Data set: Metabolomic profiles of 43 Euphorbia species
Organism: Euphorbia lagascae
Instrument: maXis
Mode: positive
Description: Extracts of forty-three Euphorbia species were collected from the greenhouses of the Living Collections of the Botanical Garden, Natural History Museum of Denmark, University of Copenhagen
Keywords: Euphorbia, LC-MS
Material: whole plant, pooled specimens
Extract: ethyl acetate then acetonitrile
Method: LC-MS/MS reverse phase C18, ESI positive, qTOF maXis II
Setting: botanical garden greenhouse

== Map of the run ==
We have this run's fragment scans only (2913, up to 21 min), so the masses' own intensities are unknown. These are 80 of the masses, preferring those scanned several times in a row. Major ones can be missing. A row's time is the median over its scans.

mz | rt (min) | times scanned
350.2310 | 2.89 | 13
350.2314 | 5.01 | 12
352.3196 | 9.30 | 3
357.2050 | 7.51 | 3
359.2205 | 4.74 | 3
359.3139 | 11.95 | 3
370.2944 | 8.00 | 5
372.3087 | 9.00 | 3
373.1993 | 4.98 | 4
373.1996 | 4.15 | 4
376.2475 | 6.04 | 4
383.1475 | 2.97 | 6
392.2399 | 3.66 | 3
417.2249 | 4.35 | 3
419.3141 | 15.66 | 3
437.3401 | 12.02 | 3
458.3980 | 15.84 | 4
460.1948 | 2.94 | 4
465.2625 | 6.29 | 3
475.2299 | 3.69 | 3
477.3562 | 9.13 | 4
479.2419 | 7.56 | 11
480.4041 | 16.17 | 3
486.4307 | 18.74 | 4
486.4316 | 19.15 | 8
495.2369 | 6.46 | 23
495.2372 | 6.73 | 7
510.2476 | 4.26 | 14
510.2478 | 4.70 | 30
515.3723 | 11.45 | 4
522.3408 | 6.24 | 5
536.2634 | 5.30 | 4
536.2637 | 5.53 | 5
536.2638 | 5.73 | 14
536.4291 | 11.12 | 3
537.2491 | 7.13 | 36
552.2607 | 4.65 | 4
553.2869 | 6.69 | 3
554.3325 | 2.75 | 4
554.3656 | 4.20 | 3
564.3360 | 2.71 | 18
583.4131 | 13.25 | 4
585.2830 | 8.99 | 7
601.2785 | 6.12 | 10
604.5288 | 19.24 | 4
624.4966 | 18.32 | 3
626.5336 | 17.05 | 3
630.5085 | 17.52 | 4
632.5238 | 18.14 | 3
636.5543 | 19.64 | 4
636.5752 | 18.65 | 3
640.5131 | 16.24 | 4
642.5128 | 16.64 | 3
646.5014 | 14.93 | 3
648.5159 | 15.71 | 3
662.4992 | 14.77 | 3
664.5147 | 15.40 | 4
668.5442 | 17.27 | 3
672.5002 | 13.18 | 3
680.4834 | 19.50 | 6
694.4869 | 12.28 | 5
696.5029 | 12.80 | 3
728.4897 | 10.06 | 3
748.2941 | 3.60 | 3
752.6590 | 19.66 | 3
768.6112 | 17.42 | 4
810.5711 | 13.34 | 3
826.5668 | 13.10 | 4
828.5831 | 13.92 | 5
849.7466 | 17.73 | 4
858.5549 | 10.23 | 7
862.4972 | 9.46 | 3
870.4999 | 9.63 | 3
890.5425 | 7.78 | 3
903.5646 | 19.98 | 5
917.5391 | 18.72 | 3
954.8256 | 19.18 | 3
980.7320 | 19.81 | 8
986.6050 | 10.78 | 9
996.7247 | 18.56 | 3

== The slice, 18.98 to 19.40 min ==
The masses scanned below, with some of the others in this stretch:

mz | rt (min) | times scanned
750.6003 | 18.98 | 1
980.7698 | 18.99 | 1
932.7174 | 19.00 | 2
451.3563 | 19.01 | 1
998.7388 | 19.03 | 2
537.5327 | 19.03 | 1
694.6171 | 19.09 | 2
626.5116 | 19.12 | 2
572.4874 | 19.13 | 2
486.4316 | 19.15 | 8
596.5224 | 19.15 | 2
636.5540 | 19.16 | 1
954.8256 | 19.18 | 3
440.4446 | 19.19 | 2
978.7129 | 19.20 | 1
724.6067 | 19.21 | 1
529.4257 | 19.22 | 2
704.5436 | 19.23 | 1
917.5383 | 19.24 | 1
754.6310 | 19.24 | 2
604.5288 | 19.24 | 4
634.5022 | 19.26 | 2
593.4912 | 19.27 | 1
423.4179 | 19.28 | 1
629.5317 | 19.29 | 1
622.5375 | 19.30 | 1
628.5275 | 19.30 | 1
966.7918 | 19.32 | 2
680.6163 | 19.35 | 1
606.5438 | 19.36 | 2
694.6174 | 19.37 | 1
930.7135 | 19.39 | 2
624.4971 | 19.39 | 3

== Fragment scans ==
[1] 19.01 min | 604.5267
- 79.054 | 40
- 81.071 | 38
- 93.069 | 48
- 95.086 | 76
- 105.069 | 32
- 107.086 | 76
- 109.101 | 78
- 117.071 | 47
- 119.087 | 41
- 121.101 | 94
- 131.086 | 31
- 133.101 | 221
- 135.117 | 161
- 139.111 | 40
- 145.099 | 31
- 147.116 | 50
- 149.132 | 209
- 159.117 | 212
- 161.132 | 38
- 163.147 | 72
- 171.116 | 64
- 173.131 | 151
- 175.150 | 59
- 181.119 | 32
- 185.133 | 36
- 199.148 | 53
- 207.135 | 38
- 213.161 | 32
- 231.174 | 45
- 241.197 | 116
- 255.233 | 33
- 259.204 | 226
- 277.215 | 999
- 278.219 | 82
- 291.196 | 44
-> [M+NH4]+ of C38H66O4; a weak lead is CCC=CCC=CCC=CCC=CCCCCC(=O)OC(CCCCCC)CCCCCCCCCCCCC(=O)O or something close to it. Confidence 0.51.
Peak assignments:
  277.215 C18H29O2+
  259.204 C18H27O+
  231.174 C16H23O+
  173.131 C13H17+
  171.116 C13H15+
  163.147 C12H19+
  109.101 C8H13+
  95.086 C7H11+
  93.069 C7H9+
  79.054 C6H7+

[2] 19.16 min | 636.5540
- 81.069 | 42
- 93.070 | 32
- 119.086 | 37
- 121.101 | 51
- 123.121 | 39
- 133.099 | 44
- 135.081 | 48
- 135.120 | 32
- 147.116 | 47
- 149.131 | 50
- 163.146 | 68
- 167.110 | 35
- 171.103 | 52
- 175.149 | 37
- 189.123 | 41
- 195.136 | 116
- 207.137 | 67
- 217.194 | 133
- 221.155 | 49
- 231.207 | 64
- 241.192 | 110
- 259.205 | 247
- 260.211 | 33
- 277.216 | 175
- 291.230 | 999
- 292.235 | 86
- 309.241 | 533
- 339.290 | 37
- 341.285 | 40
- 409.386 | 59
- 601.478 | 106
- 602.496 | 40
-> Ion formula probably C39H74NO5+. Confidence 0.63.
Peak assignments:
  309.241 C19H33O3+
  291.230 C19H31O2+
  259.205 C18H27O+
  241.192 C18H25+
  217.194 C16H25+
  207.137 C13H19O2+
  195.136 C12H19O2+
  163.146 C12H19+
  81.069 C6H9+

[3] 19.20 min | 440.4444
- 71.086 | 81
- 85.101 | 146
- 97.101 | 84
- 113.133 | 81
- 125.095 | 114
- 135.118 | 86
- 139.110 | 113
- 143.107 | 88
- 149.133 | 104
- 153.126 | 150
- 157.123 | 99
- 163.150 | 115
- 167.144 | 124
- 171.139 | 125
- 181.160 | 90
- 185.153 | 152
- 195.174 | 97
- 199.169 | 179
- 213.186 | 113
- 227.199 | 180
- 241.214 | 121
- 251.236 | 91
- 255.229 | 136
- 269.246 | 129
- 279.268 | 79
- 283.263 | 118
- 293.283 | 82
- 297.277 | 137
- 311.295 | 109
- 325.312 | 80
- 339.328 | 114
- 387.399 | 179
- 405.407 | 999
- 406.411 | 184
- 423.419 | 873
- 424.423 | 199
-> Likely the lipid FA 28:1 (C28H54O2, [M+NH4]+). Confidence 0.82.
Peak assignments:
  423.419 C28H55O2+
  405.407 C28H53O+
  297.277 C19H37O2+
  269.246 C17H33O2+
  255.229 C16H31O2+
  241.214 C15H29O2+
  227.199 C14H27O2+
  185.153 C11H21O2+
  153.126 C10H17O+
  139.110 C9H15O+
  125.095 C8H13O+
  97.101 C7H13+
  85.101 C6H13+

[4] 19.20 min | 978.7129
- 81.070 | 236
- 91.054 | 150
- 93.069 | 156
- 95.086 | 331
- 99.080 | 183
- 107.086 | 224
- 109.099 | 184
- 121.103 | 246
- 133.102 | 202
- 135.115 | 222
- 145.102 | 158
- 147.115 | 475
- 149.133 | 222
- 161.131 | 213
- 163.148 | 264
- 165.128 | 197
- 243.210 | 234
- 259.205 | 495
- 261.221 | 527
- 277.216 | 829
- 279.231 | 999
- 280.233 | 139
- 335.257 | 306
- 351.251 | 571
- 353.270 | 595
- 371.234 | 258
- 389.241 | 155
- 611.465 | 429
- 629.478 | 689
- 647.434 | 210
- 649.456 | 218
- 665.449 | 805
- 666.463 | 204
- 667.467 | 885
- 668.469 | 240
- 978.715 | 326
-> Ion formula probably C56H101NO10P+. Confidence 0.57.
Peak assignments:
  978.715 C56H101NO10P+ (precursor)
  667.467 C38H68O7P+
  666.463 C34H69NO9P+
  665.449 C38H66O7P+
  649.456 C38H66O6P+
  389.241 C20H38O5P+
  371.234 C27H31O+
  353.270 C24H35NO+•
  351.251 C21H35O4+
  335.257 C21H35O3+
  279.231 C18H31O2+
  259.205 C18H27O+
  243.210 C18H27+
  109.099 C8H13+
  107.086 C8H11+
  99.080 C6H11O+
  93.069 C7H9+
  91.054 C7H7+
  81.070 C6H9+

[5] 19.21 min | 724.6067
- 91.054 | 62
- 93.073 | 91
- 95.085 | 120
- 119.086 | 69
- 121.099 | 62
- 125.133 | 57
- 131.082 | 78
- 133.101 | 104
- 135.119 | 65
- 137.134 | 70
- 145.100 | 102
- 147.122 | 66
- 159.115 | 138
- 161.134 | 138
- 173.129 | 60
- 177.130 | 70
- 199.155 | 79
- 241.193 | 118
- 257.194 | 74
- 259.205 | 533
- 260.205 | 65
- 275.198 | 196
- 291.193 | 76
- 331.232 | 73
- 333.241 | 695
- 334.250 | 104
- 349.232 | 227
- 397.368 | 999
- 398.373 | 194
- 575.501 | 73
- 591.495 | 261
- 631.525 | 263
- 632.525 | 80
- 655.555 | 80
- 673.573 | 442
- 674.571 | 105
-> Ion formula probably C43H82NO7+. Confidence 0.57.
Peak assignments:
  631.525 C40H71O5+
  591.495 C37H67O5+
  397.368 C28H47N+•
  334.250 C24H32N+
  333.241 C21H33O3+
  291.193 C18H27O3+
  275.198 C18H27O2+
  259.205 C18H27O+
  241.193 C18H25+
  159.115 C12H15+
  145.100 C11H13+
  119.086 C9H11+
  95.085 C7H11+
  91.054 C7H7+

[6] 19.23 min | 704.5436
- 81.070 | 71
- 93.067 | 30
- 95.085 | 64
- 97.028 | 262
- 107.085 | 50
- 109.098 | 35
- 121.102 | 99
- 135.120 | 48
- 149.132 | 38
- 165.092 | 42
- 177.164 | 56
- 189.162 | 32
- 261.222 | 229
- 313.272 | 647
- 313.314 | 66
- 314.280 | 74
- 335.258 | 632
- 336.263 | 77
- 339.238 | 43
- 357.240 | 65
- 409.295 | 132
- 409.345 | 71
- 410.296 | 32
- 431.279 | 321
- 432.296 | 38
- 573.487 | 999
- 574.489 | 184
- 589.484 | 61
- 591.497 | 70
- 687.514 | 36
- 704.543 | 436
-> Low-mass fragments fit 107.085 C8H11+, 97.028 C5H5O2+, 95.085 C7H11+. No formula scored well. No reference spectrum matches.

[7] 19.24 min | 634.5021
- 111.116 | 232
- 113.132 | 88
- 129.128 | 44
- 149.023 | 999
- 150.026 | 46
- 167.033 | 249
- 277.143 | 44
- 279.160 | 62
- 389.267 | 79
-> Likely formula C38H64O6 ([M+NH4]+, ion C38H68NO6+).

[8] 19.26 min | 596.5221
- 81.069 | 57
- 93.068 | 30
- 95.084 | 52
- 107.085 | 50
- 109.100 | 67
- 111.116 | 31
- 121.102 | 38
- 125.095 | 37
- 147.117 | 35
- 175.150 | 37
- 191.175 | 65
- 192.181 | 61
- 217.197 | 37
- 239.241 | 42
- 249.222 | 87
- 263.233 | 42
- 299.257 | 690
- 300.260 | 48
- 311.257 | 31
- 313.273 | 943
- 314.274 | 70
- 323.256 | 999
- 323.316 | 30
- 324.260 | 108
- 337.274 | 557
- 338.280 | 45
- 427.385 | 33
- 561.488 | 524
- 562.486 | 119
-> Lipid: DG 33:2 (C36H66O5, [M+NH4]+).
Peak assignments:
  323.256 C20H35O3+
  313.273 C19H37O3+
  299.257 C18H35O3+
  109.100 C8H13+
  107.085 C8H11+
  95.084 C7H11+
  81.069 C6H9+

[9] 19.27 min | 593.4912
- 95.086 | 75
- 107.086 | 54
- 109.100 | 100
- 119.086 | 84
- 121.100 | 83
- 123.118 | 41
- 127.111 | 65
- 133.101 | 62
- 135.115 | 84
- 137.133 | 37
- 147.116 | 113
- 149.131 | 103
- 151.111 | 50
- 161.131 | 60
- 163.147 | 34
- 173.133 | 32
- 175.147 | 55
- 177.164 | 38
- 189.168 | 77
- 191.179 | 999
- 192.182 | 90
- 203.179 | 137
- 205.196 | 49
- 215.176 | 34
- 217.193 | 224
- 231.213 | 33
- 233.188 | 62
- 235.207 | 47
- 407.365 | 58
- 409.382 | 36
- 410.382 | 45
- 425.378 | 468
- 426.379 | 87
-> Likely formula C40H64O3 ([M+H]+, ion C40H65O3+).

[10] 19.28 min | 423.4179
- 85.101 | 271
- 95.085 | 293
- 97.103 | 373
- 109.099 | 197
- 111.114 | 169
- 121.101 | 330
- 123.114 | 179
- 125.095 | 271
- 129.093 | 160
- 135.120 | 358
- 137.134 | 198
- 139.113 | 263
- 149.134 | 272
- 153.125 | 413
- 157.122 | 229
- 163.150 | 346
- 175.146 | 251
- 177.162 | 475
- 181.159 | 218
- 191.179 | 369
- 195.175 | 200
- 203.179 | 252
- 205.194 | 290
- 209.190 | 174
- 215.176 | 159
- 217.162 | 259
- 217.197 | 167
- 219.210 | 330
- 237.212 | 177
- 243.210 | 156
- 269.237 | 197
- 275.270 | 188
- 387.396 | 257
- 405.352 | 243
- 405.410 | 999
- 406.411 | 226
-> Ion formula probably C28H55O2+. This ion alone may not settle the call.

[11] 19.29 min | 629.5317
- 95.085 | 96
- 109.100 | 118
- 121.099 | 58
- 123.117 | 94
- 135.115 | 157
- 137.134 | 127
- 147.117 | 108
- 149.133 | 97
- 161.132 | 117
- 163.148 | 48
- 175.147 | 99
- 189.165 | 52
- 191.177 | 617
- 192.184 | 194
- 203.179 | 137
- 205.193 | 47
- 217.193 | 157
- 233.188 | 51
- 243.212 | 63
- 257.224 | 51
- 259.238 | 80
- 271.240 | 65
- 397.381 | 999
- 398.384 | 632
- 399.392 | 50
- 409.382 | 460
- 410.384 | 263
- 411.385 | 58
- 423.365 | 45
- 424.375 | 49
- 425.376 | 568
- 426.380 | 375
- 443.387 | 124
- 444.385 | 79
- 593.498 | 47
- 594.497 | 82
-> Ion formula probably C40H70NO4+. What was isolated is the M+1 isotope of that ion. Confidence 0.77.

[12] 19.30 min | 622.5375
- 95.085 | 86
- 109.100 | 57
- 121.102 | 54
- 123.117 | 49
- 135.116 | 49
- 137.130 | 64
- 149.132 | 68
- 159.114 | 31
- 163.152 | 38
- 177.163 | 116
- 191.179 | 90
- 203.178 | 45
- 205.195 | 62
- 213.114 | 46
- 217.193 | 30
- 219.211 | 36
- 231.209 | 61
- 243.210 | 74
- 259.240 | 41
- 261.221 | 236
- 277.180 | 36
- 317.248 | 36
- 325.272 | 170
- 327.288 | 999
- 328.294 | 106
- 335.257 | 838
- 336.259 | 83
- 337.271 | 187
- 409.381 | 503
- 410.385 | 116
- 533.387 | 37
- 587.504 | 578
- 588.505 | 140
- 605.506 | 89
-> Level 3: DG 17:0_18:3 | C38H68O5 | [M+NH4]+.
Peak assignments:
  337.271 C21H37O3+
  335.257 C21H35O3+
  327.288 C20H39O3+
  325.272 C20H37O3+
  261.221 C18H29O+
  259.240 C19H31+
  243.210 C18H27+
  231.209 C17H27+
  203.178 C15H23+
  191.179 C14H23+
  177.163 C13H21+
  109.100 C8H13+
  95.085 C7H11+

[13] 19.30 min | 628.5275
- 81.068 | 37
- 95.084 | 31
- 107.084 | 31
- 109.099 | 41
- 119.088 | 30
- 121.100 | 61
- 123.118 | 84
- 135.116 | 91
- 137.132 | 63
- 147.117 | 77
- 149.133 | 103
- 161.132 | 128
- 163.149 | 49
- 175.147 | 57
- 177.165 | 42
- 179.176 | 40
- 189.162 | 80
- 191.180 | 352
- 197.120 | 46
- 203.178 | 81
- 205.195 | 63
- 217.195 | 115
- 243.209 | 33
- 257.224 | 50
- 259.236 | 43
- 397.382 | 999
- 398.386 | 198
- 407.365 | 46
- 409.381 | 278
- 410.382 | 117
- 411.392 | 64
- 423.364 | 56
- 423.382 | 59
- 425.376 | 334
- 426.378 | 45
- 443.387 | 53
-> Ion formula probably C40H70NO4+.

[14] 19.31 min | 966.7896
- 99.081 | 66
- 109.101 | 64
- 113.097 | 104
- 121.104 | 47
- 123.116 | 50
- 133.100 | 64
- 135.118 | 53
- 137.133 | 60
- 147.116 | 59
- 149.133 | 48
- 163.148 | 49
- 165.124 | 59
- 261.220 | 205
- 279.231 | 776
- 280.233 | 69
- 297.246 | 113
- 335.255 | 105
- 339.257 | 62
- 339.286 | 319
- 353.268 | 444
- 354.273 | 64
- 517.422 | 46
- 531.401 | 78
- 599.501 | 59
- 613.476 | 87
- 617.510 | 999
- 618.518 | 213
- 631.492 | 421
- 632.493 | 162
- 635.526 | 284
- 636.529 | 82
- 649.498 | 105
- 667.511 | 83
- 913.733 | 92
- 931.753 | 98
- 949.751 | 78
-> Low-mass fragments fit 123.116 C9H15+, 99.081 C6H11O+. No formula scored well. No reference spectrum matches.

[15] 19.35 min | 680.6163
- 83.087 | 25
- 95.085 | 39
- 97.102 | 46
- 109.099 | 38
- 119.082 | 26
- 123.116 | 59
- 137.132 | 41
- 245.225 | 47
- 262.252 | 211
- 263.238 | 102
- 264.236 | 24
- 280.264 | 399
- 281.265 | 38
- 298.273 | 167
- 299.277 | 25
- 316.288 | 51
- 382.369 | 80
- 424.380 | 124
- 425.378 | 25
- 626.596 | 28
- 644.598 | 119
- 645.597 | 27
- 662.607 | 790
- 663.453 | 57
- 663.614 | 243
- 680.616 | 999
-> Low-mass fragments fit 137.132 C10H17+, 123.116 C9H15+. No formula scored well. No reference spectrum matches.

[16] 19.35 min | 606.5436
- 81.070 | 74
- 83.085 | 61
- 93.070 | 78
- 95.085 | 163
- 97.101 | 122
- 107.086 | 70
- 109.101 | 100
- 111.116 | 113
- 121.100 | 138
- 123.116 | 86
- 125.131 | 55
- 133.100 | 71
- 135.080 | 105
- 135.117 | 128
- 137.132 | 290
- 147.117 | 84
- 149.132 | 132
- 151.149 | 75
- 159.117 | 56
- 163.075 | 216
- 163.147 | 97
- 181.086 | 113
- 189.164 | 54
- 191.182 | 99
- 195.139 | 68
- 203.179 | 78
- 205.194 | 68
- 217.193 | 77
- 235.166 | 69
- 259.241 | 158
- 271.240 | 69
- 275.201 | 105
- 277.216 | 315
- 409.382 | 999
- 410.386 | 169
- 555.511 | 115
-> Ion formula probably C38H72NO4+.

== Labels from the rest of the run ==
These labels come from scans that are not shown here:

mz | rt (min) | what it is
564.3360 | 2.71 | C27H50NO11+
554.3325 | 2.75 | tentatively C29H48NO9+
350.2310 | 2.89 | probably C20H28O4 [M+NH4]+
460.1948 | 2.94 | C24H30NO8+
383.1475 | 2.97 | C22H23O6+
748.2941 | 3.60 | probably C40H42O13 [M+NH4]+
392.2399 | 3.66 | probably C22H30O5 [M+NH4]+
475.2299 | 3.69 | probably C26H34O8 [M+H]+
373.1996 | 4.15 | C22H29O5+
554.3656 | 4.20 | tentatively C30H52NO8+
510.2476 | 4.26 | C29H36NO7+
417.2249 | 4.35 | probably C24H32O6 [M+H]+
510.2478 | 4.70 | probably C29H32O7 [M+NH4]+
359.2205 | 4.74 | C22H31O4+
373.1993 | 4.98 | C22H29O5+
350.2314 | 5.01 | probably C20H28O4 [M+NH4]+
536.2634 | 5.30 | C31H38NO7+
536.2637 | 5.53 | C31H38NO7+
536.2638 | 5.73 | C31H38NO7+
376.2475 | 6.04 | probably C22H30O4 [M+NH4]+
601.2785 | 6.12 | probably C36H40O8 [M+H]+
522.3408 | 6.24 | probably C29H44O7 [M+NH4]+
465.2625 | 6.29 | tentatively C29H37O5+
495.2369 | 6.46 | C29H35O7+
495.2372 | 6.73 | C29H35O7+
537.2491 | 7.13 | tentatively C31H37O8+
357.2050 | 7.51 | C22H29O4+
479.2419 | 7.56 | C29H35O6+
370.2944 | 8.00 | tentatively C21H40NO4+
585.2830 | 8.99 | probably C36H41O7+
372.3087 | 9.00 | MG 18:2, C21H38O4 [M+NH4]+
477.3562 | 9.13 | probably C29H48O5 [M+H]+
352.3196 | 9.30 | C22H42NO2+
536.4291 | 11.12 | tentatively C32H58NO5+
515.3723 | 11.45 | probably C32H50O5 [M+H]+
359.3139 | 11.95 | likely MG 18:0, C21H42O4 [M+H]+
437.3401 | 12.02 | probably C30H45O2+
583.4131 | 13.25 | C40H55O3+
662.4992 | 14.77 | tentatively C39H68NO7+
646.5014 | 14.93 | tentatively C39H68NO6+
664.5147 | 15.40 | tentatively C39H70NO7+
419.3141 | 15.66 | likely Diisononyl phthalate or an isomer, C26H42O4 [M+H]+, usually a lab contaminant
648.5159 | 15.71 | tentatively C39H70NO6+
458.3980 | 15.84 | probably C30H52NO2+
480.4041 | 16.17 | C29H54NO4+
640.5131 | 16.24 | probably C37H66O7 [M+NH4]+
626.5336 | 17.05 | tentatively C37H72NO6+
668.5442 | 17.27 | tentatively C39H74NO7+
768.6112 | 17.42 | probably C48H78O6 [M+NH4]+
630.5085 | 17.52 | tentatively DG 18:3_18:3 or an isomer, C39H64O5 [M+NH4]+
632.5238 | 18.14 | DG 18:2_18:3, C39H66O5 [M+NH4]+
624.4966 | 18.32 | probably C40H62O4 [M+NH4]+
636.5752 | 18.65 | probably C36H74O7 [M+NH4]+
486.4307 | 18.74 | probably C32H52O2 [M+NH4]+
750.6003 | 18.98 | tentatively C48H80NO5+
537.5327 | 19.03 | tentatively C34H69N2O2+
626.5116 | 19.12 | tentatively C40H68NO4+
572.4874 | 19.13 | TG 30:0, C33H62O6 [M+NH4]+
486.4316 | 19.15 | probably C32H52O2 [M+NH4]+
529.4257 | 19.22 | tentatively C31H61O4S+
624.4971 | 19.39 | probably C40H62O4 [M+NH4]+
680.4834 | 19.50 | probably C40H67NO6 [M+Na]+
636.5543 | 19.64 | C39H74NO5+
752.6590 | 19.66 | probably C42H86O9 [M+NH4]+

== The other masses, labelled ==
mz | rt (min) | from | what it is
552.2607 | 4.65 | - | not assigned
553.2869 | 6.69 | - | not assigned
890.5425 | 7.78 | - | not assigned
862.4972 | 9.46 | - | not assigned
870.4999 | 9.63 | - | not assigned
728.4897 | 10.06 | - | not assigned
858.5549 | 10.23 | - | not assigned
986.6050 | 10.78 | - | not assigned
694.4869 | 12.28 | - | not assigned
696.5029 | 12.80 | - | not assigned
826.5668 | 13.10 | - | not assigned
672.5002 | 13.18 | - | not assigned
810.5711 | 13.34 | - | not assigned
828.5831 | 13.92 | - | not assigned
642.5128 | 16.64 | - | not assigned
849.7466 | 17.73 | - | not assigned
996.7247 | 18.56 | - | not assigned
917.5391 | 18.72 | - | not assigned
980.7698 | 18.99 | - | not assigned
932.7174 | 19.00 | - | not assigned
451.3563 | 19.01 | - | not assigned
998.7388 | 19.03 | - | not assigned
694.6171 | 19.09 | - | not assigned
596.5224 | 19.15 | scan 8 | DG 33:2, C36H66O5 [M+NH4]+
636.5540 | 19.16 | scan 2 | tentatively C39H74NO5+
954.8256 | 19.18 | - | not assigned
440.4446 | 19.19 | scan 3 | likely FA 28:1, C28H54O2 [M+NH4]+
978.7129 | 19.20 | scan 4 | tentatively C56H101NO10P+
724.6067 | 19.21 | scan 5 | tentatively C43H82NO7+
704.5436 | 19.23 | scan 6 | not assigned
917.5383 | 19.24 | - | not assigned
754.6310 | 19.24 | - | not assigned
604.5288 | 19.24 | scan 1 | tentatively CCC=CCC=CCC=CCC=CCCCCC(=O)OC(CCCCCC)CCCCCCCCCCCCC(=O)O or an isomer, C38H66O4 [M+NH4]+
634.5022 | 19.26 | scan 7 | probably C38H64O6 [M+NH4]+
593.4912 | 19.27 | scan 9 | probably C40H64O3 [M+H]+
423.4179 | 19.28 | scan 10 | tentatively C28H55O2+
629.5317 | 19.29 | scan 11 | perhaps an isotope peak of C40H70NO4+
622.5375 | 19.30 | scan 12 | DG 17:0_18:3, C38H68O5 [M+NH4]+
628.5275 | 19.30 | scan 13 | tentatively C40H70NO4+
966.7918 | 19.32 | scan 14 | not assigned
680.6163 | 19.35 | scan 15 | not assigned
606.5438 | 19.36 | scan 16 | tentatively C38H72NO4+
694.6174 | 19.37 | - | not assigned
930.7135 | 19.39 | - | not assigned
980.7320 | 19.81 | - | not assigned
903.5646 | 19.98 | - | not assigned